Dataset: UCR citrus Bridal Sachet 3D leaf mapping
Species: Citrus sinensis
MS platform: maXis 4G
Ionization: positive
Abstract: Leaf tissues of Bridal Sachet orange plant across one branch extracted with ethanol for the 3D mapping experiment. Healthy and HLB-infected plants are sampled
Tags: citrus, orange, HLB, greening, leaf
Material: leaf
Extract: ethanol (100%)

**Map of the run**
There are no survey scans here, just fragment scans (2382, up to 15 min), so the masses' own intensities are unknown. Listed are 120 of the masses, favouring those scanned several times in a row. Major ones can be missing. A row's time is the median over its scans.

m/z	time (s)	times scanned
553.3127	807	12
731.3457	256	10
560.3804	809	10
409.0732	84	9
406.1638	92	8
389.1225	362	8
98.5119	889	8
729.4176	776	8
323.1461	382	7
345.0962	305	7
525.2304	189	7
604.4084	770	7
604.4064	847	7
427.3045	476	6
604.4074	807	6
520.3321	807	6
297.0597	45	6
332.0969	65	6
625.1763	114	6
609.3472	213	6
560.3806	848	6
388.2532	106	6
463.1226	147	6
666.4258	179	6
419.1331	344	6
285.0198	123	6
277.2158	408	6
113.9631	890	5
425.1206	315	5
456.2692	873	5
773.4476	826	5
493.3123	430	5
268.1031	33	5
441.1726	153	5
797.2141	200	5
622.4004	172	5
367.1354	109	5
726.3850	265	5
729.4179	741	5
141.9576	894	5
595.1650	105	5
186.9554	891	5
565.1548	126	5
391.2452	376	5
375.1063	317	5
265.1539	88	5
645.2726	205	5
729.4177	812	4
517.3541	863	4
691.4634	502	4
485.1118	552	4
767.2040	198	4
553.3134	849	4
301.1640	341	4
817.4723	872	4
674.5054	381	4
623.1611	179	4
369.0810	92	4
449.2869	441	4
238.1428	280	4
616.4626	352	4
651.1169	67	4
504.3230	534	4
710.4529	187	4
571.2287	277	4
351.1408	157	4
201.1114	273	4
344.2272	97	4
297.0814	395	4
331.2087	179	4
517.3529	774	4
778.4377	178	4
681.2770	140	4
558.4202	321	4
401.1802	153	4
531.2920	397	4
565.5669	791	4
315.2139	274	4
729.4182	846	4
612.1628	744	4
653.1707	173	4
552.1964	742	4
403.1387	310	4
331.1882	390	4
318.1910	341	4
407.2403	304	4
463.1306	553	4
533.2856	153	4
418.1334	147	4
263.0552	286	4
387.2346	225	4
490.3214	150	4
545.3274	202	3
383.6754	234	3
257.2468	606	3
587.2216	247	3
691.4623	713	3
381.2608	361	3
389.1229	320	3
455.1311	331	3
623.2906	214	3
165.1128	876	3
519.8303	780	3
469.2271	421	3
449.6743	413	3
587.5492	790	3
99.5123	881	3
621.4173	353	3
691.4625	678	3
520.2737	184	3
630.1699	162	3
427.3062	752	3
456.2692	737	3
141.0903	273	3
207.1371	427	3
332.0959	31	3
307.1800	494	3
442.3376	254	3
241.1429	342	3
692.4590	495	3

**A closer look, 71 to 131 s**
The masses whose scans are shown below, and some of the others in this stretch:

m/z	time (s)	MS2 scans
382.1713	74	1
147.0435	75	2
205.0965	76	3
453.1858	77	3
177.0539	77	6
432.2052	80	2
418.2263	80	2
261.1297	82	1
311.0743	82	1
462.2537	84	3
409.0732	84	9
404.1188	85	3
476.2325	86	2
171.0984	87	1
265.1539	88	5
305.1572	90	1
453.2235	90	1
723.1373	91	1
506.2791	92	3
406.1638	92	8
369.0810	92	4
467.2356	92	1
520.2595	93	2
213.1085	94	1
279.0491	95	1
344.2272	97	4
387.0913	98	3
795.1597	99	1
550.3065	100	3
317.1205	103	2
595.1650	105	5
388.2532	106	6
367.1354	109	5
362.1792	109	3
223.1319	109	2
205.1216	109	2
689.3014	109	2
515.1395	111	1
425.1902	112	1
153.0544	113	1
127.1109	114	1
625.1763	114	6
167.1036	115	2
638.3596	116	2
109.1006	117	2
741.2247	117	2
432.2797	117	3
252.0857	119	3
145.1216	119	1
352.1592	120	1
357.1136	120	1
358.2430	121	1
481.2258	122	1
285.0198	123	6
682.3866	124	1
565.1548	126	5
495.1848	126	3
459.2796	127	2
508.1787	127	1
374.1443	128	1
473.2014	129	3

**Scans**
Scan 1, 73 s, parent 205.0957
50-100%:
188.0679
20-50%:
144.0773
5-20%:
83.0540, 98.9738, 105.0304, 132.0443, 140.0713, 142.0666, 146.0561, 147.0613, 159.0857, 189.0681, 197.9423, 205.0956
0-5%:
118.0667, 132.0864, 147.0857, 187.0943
Composition C11H13N2O2+; not identified further. This scan alone may not settle the call.

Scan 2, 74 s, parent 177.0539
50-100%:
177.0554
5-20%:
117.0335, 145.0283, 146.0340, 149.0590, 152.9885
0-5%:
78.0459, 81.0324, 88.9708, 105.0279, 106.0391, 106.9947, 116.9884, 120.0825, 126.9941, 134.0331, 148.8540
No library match. Candidate ion formulas, none certain: C10H9O3+ 0.84. If C10H9O3+: fragments: 149.0590 C9H9O2+, 145.0283 C9H5O2+, 117.0335 C8H5O+, 81.0324 C5H5O+. Losses from the precursor: CO to 149.0590, CH4O to 145.0283, C2H4O2 to 117.0335.

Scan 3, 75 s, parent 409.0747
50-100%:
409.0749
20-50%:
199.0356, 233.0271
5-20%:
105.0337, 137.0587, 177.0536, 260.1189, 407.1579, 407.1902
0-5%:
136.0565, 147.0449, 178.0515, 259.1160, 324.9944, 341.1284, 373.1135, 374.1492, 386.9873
Likely O-Feruloylgalactaric acid, COc1cc(C=CC(=O)OC(C(=O)O)C(O)C(O)C(O)C(=O)O)ccc1O (C16H18O11, [M+Na]+). Class: Organooxygen compounds. This scan alone may not settle the call.
Peak formulas, by exact mass:
m/z 409.0749 precursor
m/z 199.0356 C10H8NaO3+
m/z 177.0536 C10H9O3+ feruloyl acylium
m/z 147.0449 C9H7O2+ coumaroyl acylium
m/z 137.0587 C8H9O2+
m/z 105.0337 C7H5O+
Candidates for C16H18O11 [M+Na]+, with the chance of each:
O-Feruloylgalactaric acid, COc1cc(C=CC(=O)OC(C(=O)O)C(O)C(O)C(O)C(=O)O)ccc1O: 0.80
not listed: 0.20

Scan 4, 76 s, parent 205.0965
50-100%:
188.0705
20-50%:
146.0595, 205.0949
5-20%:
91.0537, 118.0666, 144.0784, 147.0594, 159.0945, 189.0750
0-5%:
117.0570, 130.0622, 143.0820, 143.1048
Likely Tryptophan, NC(Cc1c[nH]c2ccccc12)C(=O)O (C11H12N2O2, [M+H]+). This scan alone may not settle the call.
Peak formulas, by exact mass:
m/z 205.0949 precursor
m/z 188.0705 C11H10NO2+ (NH3 lost)
m/z 146.0595 C9H8NO+ (C2H5NO lost)
m/z 91.0537 C7H7+ (C4H6N2O2 lost)
Candidates for C11H12N2O2 [M+H]+, with the chance of each:
Tryptophan, NC(Cc1c[nH]c2ccccc12)C(=O)O: 0.72
not listed: 0.28

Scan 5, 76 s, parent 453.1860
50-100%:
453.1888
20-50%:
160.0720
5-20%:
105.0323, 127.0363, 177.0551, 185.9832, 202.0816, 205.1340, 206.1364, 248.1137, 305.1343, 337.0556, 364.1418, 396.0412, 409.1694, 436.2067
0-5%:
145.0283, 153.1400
C21H29N2O9+; most likely C21H28N2O9 as [M+H]+. No structure assigned. This scan alone may not settle the call.
Peak formulas, by exact mass:
m/z 453.1888 precursor
m/z 337.0556 C15H13O9+ (C6H16N2 lost)
m/z 248.1137 C10H18NO6+
m/z 205.1340 C12H17N2O+
m/z 177.0551 C10H9O3+
m/z 145.0283 C9H5O2+
m/z 105.0323 C7H5O+
Candidates for C21H28N2O9 [M+H]+, with the chance of each:
CN(C)CCc1c[nH]c2ccc(OC3OC(COC(=O)CC(=O)O)C(O)C(O)C3O)cc12 (in silico): 0.10
CN(C)CCc1c[nH]c2cccc(OC3OC(COC(=O)CC(=O)O)C(O)C(O)C3O)c12 (in silico): 0.05
not listed: 0.85

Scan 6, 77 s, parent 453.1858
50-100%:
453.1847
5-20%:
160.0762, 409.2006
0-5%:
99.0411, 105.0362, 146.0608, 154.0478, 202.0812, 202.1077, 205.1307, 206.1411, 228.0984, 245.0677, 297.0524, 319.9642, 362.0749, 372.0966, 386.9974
C21H29N2O9+; most likely C21H28N2O9 as [M+H]+. No structure assigned. This scan alone may not settle the call.
Peak formulas, by exact mass:
m/z 453.1847 precursor
m/z 202.1077 C9H16NO4+
m/z 160.0762 C10H10NO+
m/z 154.0478 C7H8NO3+
m/z 146.0608 C9H8NO+
Candidates for C21H28N2O9 [M+H]+, with the chance of each:
CN(C)CCc1c[nH]c2ccc(OC3OC(COC(=O)CC(=O)O)C(O)C(O)C3O)cc12 (in silico): 0.10
CN(C)CCc1c[nH]c2cccc(OC3OC(COC(=O)CC(=O)O)C(O)C(O)C3O)c12 (in silico): 0.05
not listed: 0.85

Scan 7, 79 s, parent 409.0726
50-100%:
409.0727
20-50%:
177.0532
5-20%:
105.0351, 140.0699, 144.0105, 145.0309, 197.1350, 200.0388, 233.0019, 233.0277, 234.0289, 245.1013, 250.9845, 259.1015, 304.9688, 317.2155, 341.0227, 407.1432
Composition C16H18NaO11+; not identified further. This scan alone may not settle the call.

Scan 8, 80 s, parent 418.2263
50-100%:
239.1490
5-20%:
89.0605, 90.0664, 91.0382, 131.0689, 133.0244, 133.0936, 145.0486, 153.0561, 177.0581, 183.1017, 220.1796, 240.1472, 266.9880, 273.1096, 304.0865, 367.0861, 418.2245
C16H36NO11+; most likely C16H32O11 as [M+NH4]+. No structure assigned. Class: Organooxygen compounds. This scan alone may not settle the call.
Peak formulas, by exact mass:
m/z 418.2245 precursor
m/z 304.0865 C8H18NO11+ (C8H18 lost)
m/z 239.1490 C10H23O6+ (C6H13NO5 lost)
m/z 183.1017 C10H15O3+
m/z 145.0486 C6H9O4+
m/z 131.0689 C6H11O3+
m/z 91.0382 C3H7O3+
m/z 89.0605 C4H9O2+
Candidates for C16H32O11 [M+NH4]+, with the chance of each:
OCCOCCOCCOCCOCCOC1OC(CO)C(O)C(O)C1O (in silico): 0.18
not listed: 0.82

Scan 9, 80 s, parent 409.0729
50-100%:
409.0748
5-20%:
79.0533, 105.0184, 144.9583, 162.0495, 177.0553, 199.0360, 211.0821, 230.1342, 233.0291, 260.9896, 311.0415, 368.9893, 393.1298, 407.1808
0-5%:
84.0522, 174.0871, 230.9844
Best ion formula, uncertain: C16H18NaO11+. This scan alone may not settle the call.

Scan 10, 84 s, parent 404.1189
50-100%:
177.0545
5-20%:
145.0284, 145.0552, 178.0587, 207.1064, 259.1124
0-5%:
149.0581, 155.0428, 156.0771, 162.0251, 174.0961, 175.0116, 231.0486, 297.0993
Appears at about the same time as scan 3, and the two masses fit one molecule, C16H18O11, as [M+Na]+ there and [M+NH4]+ here. Likely O-Feruloylgalactaric acid, COc1cc(C=CC(=O)OC(C(=O)O)C(O)C(O)C(O)C(=O)O)ccc1O (C16H18O11, [M+NH4]+).
Peak formulas, by exact mass:
m/z 231.0486 C9H11O7+ (C7H11NO4 lost)
m/z 177.0545 C10H9O3+ feruloyl acylium
m/z 149.0581 C9H9O2+
m/z 145.0284 C9H5O2+
Candidates for C16H18O11 [M+NH4]+, with the chance of each:
O-Feruloylgalactaric acid, COc1cc(C=CC(=O)OC(C(=O)O)C(O)C(O)C(O)C(=O)O)ccc1O: 0.76
not listed: 0.24

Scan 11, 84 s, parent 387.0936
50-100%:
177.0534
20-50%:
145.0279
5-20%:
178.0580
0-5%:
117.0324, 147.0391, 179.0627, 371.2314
C16H19O11+; most likely C16H18O11 as [M+H]+. No structure assigned. This scan alone may not settle the call.
Peak formulas, by exact mass:
m/z 177.0534 C10H9O3+
m/z 145.0279 C9H5O2+
Candidates for C16H18O11 [M+H]+, with the chance of each:
O-Feruloylgalactaric acid, COc1cc(C=CC(=O)OC(C(=O)O)C(O)C(O)C(O)C(=O)O)ccc1O: 0.26
not listed: 0.74

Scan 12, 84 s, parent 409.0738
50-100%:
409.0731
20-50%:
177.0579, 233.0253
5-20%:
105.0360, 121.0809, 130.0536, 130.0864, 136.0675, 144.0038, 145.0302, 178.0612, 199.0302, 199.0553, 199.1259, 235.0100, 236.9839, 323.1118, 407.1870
Composition C16H18NaO11+; not identified further. This scan alone may not settle the call.

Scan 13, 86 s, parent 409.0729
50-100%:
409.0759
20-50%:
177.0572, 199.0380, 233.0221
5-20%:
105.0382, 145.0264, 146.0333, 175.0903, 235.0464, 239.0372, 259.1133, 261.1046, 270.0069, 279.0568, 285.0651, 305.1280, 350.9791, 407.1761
Best ion formula, uncertain: C16H18NaO11+. This scan alone may not settle the call.

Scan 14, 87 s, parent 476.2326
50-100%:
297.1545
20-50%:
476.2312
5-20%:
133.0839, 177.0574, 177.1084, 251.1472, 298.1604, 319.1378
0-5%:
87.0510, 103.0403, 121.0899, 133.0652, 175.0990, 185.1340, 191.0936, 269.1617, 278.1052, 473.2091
Best ion formula, uncertain: C18H38NO13+.
Peak formulas, by exact mass:
m/z 476.2312 precursor
m/z 297.1545 C12H25O8+ (C6H13NO5 lost)
m/z 251.1472 C11H23O6+
m/z 133.0839 C6H13O3+
Candidates for C18H34O13 [M+NH4]+, with the chance of each:
O=C(O)COCCOCCOCCOCCOCCOC1OC(CO)C(O)C(O)C1O (in silico): 0.12
not listed: 0.88

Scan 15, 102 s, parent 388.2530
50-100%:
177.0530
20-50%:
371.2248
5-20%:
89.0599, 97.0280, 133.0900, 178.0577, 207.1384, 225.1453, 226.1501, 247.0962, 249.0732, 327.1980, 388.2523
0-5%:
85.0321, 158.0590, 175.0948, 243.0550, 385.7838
Likely Octaethylene glycol, OCCOCCOCCOCCOCCOCCOCCOCCO (C16H34O9, [M+NH4]+). Class: Organooxygen compounds. This scan alone may not settle the call.
Peak formulas, by exact mass:
m/z 388.2523 precursor
m/z 371.2248 C16H35O9+ (NH3 lost)
m/z 327.1980 C14H31O8+ (C2H7NO lost)
m/z 207.1384 C13H19O2+
m/z 177.0530 C10H9O3+
m/z 175.0948 C8H15O4+
m/z 158.0590 C10H8NO+
m/z 97.0280 C5H5O2+
m/z 89.0599 C4H9O2+
Candidates for C16H34O9 [M+NH4]+, with the chance of each:
Octaethylene glycol, OCCOCCOCCOCCOCCOCCOCCOCCO: 0.84
not listed: 0.16

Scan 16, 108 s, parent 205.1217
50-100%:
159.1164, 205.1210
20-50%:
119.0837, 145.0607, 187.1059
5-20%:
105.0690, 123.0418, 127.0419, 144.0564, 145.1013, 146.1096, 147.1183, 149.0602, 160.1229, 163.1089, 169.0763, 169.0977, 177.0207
C13H17O2+; most likely C13H16O2 as [M+H]+. No structure assigned.
Peak formulas, by exact mass:
m/z 205.1210 precursor
m/z 159.1164 C12H15+ (CH2O2 lost)
m/z 149.0602 C9H9O2+ (C4H8 lost)
m/z 145.1013 C11H13+ (C2H4O2 lost)
m/z 119.0837 C9H11+ (C4H6O2 lost)
m/z 105.0690 C8H9+ (C5H8O2 lost)
Candidates for C13H16O2 [M+H]+, with the chance of each:
4,5a,6,9,9a,9b-hexahydro-1H-dibenzofuran-4a-carbaldehyde, O=CC12CC=CCC1C1CC=CCC1O2: 0.14
not listed: 0.86

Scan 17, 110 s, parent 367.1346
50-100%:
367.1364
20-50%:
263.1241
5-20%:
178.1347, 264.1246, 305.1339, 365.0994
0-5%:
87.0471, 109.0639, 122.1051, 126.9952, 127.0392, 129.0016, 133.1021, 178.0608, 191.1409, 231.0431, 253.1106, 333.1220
C16H24NaO8+; most likely C16H24O8 as [M+Na]+. No structure assigned. This scan alone may not settle the call.
Peak formulas, by exact mass:
m/z 305.1339 C15H22NaO5+ (CH2O3 lost)
m/z 263.1241 C13H20NaO4+ (C3H4O4 lost)
m/z 133.1021 C10H13+
m/z 127.0392 C6H7O3+
m/z 109.0639 C7H9O+

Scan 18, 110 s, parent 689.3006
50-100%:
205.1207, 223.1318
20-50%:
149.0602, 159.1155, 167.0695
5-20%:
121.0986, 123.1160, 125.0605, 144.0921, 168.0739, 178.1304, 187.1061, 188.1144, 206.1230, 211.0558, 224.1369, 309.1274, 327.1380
Best ion formula, uncertain: C32H49O16+.
Peak formulas, by exact mass:
m/z 327.1380 C23H19O2+
m/z 309.1274 C23H17O+
m/z 223.1318 C13H19O3+
m/z 205.1207 C13H17O2+
m/z 167.0695 C9H11O3+
m/z 159.1155 C12H15+
m/z 149.0602 C9H9O2+
m/z 125.0605 C7H9O2+
m/z 123.1160 C9H15+

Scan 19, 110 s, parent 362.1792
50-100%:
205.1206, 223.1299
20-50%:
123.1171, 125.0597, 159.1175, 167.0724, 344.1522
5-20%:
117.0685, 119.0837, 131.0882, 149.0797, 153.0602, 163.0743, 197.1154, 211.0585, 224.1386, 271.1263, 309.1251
Comes out with scan 17, and together they fit one molecule, C16H24O8, as [M+Na]+ there and [M+NH4]+ here. So this ion is probably C16H28NO8+.
Peak formulas, by exact mass:
m/z 223.1299 C13H19O3+ (C3H9NO5 lost)
m/z 205.1206 C13H17O2+
m/z 197.1154 C11H17O3+ (C5H11NO5 lost)
m/z 163.0743 C10H11O2+
m/z 159.1175 C12H15+
m/z 149.0797 C6H13O4+
m/z 125.0597 C7H9O2+
m/z 123.1171 C9H15+
m/z 119.0837 C9H11+
m/z 117.0685 C9H9+

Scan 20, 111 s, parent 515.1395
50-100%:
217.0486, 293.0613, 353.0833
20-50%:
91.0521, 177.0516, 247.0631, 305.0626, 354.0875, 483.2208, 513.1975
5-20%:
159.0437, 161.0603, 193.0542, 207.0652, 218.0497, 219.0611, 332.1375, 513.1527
Composition C22H27O14+; not identified further. This scan alone may not settle the call.

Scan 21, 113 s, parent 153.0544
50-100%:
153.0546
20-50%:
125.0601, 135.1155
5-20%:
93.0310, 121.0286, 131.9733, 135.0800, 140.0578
Composition C8H9O3+; not identified further.

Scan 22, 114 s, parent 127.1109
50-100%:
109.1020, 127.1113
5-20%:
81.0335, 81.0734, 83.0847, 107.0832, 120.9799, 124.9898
Composition C8H15O+; not identified further. This scan alone may not settle the call.
Peak formulas, by exact mass:
m/z 127.1113 precursor
m/z 109.1020 C8H13+ (H2O lost)
m/z 83.0847 C6H11+ (C2H4O lost)

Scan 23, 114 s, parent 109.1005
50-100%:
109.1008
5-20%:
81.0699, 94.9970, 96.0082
Best ion formula, uncertain: C8H13+.

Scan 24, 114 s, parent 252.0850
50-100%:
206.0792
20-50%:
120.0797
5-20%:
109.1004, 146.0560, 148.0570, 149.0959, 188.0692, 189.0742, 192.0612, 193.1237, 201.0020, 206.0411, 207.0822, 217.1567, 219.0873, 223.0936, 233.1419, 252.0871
C12H14NO5+; most likely C12H13NO5 as [M+H]+. No structure assigned. This scan alone may not settle the call.
Peak formulas, by exact mass:
m/z 252.0871 precursor
m/z 206.0792 C11H12NO3+ (CH2O2 lost)
m/z 188.0692 C11H10NO2+ (CH2O2 + H2O lost)
m/z 149.0959 C10H13O+ (C2HNO4 lost)
m/z 120.0797 C8H10N+ (C4H4O5 lost)
Candidates for C12H13NO5 [M+H]+, with the chance of each:
n-carboxyacetyl-d-phenylalanine, O=C(O)CC(=O)NC(Cc1ccccc1)C(=O)O: 0.12
not listed: 0.88

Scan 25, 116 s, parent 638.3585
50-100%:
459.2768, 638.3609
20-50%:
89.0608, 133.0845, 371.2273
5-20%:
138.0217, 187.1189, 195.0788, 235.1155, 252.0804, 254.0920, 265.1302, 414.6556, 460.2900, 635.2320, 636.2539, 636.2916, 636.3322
C26H56NO16+; most likely C26H52O16 as [M+NH4]+. No structure assigned. Class: Organooxygen compounds. This scan alone may not settle the call.
Peak formulas, by exact mass:
m/z 638.3609 precursor
m/z 460.2900 C23H42NO8+
m/z 459.2768 C20H43O11+ (C6H13NO5 lost)
m/z 371.2273 C16H35O9+
m/z 252.0804 C19H10N+
m/z 235.1155 C10H19O6+
m/z 195.0788 C14H11O+
m/z 133.0845 C6H13O3+
m/z 89.0608 C4H9O2+
Candidates for C26H52O16 [M+NH4]+, with the chance of each:
OCCOCCOCCOCCOCCOCCOCCOCCOCCOCCOC1OC(CO)C(O)C(O)C1O (in silico): 0.19
not listed: 0.81

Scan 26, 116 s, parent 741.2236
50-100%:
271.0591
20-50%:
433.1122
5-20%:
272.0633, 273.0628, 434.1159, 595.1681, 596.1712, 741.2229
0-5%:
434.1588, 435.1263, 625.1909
C33H41O19+; most likely C33H40O19 as [M+H]+. No structure assigned.
Peak formulas, by exact mass:
m/z 741.2229 precursor
m/z 595.1681 C27H31O15+ (C6H10O4 lost)
m/z 433.1122 C21H21O10+
m/z 271.0591 C15H11O5+

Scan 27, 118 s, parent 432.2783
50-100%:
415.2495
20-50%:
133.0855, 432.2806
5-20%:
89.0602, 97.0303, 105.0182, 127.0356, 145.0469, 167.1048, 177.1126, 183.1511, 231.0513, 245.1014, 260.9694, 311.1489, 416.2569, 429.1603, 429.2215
Likely Nonaethylene glycol, OCCOCCOCCOCCOCCOCCOCCOCCOCCO (C18H38O10, [M+NH4]+). This scan alone may not settle the call.
Peak formulas, by exact mass:
m/z 432.2806 precursor
m/z 415.2495 C18H39O10+ (NH3 lost)
m/z 177.1126 C8H17O4+
m/z 167.1048 C10H15O2+
m/z 133.0855 C6H13O3+
m/z 105.0182 C3H5O4+
m/z 89.0602 C4H9O2+
Candidates for C18H38O10 [M+NH4]+, with the chance of each:
Nonaethylene glycol, OCCOCCOCCOCCOCCOCCOCCOCCOCCO: 0.81
not listed: 0.19

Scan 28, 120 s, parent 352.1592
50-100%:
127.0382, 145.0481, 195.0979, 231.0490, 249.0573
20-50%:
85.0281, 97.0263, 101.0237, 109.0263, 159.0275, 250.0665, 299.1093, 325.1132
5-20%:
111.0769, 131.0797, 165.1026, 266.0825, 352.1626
C14H26NO9+; most likely C14H22O9 as [M+NH4]+. No structure assigned. This scan alone may not settle the call.
Peak formulas, by exact mass:
m/z 352.1626 precursor
m/z 299.1093 C14H19O7+ (2 H2O + NH3 lost)
m/z 249.0573 C9H13O8+ (C5H13NO lost)
m/z 159.0275 C6H7O5+ (C8H19NO4 lost)
m/z 145.0481 C6H9O4+
m/z 127.0382 C6H7O3+
m/z 101.0237 C4H5O3+
m/z 85.0281 C4H5O2+

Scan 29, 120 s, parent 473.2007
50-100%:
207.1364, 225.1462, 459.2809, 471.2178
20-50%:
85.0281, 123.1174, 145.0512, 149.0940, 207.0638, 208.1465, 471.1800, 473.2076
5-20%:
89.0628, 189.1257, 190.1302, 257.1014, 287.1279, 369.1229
Best ion formula, uncertain: C22H33O11+.
Peak formulas, by exact mass:
m/z 257.1014 C12H17O6+
m/z 225.1462 C13H21O3+
m/z 207.1364 C13H19O2+
m/z 207.0638 C11H11O4+
m/z 189.1257 C13H17O+
m/z 149.0940 C10H13O+
m/z 123.1174 C9H15+
m/z 85.0281 C4H5O2+

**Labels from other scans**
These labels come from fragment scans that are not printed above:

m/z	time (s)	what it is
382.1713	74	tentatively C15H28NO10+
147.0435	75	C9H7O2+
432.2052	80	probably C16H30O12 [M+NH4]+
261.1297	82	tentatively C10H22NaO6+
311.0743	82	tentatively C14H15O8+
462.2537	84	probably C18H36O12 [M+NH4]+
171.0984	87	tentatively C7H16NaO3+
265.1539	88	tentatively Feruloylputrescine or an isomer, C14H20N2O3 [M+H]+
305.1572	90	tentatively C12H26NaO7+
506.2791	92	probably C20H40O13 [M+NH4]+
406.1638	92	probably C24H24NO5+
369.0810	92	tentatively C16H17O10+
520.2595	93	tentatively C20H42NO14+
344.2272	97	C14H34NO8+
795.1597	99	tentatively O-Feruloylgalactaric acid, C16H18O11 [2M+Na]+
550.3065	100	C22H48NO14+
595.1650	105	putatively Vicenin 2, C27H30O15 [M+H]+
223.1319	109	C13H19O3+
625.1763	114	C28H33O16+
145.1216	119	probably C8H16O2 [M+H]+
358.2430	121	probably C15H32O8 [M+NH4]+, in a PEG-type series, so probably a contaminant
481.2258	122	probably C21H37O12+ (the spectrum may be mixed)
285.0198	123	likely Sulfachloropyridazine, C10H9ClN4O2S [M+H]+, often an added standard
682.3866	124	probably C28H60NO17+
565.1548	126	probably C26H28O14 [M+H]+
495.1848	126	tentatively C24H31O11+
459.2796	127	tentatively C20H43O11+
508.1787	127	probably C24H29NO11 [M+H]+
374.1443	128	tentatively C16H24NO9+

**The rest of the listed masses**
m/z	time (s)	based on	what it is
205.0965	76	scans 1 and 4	likely Tryptophan, C11H12N2O2 [M+H]+
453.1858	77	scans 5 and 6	probably C21H28N2O9 [M+H]+
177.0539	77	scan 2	no label
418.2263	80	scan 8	probably C16H32O11 [M+NH4]+
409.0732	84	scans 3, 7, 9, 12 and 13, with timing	probably [M+Na]+ of the molecule that gives 404.1188 (likely O-Feruloylgalactaric acid)
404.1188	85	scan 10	likely O-Feruloylgalactaric acid, C16H18O11 [M+NH4]+
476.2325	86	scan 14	tentatively C18H38NO13+
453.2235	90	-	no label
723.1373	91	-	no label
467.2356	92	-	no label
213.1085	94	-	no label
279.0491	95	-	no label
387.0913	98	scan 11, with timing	probably [M+H]+ of the molecule that gives 795.1597 (tentatively O-Feruloylgalactaric acid)
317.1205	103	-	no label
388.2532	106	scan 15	likely Octaethylene glycol, C16H34O9 [M+NH4]+, usually a lab contaminant
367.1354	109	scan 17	probably C16H24O8 [M+Na]+
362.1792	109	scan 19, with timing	probably [M+NH4]+ of the molecule that gives 367.1354 (C16H24O8)
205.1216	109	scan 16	probably C13H16O2 [M+H]+
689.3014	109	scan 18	tentatively C32H49O16+
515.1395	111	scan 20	probably C22H27O14+
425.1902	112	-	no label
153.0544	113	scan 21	probably C8H9O3+
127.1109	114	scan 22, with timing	probably [M+H-H2O]+ of the molecule that gives 145.1216 (C8H16O2)
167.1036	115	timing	probably [M+Na]+ of the molecule that gives 145.1216 (C8H16O2)
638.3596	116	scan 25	probably C26H52O16 [M+NH4]+
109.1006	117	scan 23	tentatively C8H13+
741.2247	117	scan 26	probably C33H40O19 [M+H]+
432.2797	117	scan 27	likely Nonaethylene glycol, C18H38O10 [M+NH4]+, usually a lab contaminant
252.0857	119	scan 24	probably C12H13NO5 [M+H]+
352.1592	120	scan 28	probably C14H22O9 [M+NH4]+
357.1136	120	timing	probably [M+Na]+ of the molecule that gives 352.1592 (C14H22O9)
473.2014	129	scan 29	tentatively C22H33O11+

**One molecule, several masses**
- At 85 s, 2 masses probably come from one molecule, likely O-Feruloylgalactaric acid (C16H18O11): 404.1188 [M+NH4]+ and 409.0732 [M+Na]+.
- At 99 s, 2 masses probably come from one molecule, tentatively O-Feruloylgalactaric acid (C16H18O11): 795.1597 [2M+Na]+ and 387.0913 [M+H]+.
- At 109 s, 2 masses probably come from one molecule, C16H24O8: 367.1354 [M+Na]+ and 362.1792 [M+NH4]+.
- At 119 s, 3 masses probably come from one molecule, C8H16O2: 145.1216 [M+H]+, 167.1036 [M+Na]+ and 127.1109 [M+H-H2O]+.
- At 120 s, 2 masses probably come from one molecule, C14H22O9: 352.1592 [M+NH4]+ and 357.1136 [M+Na]+.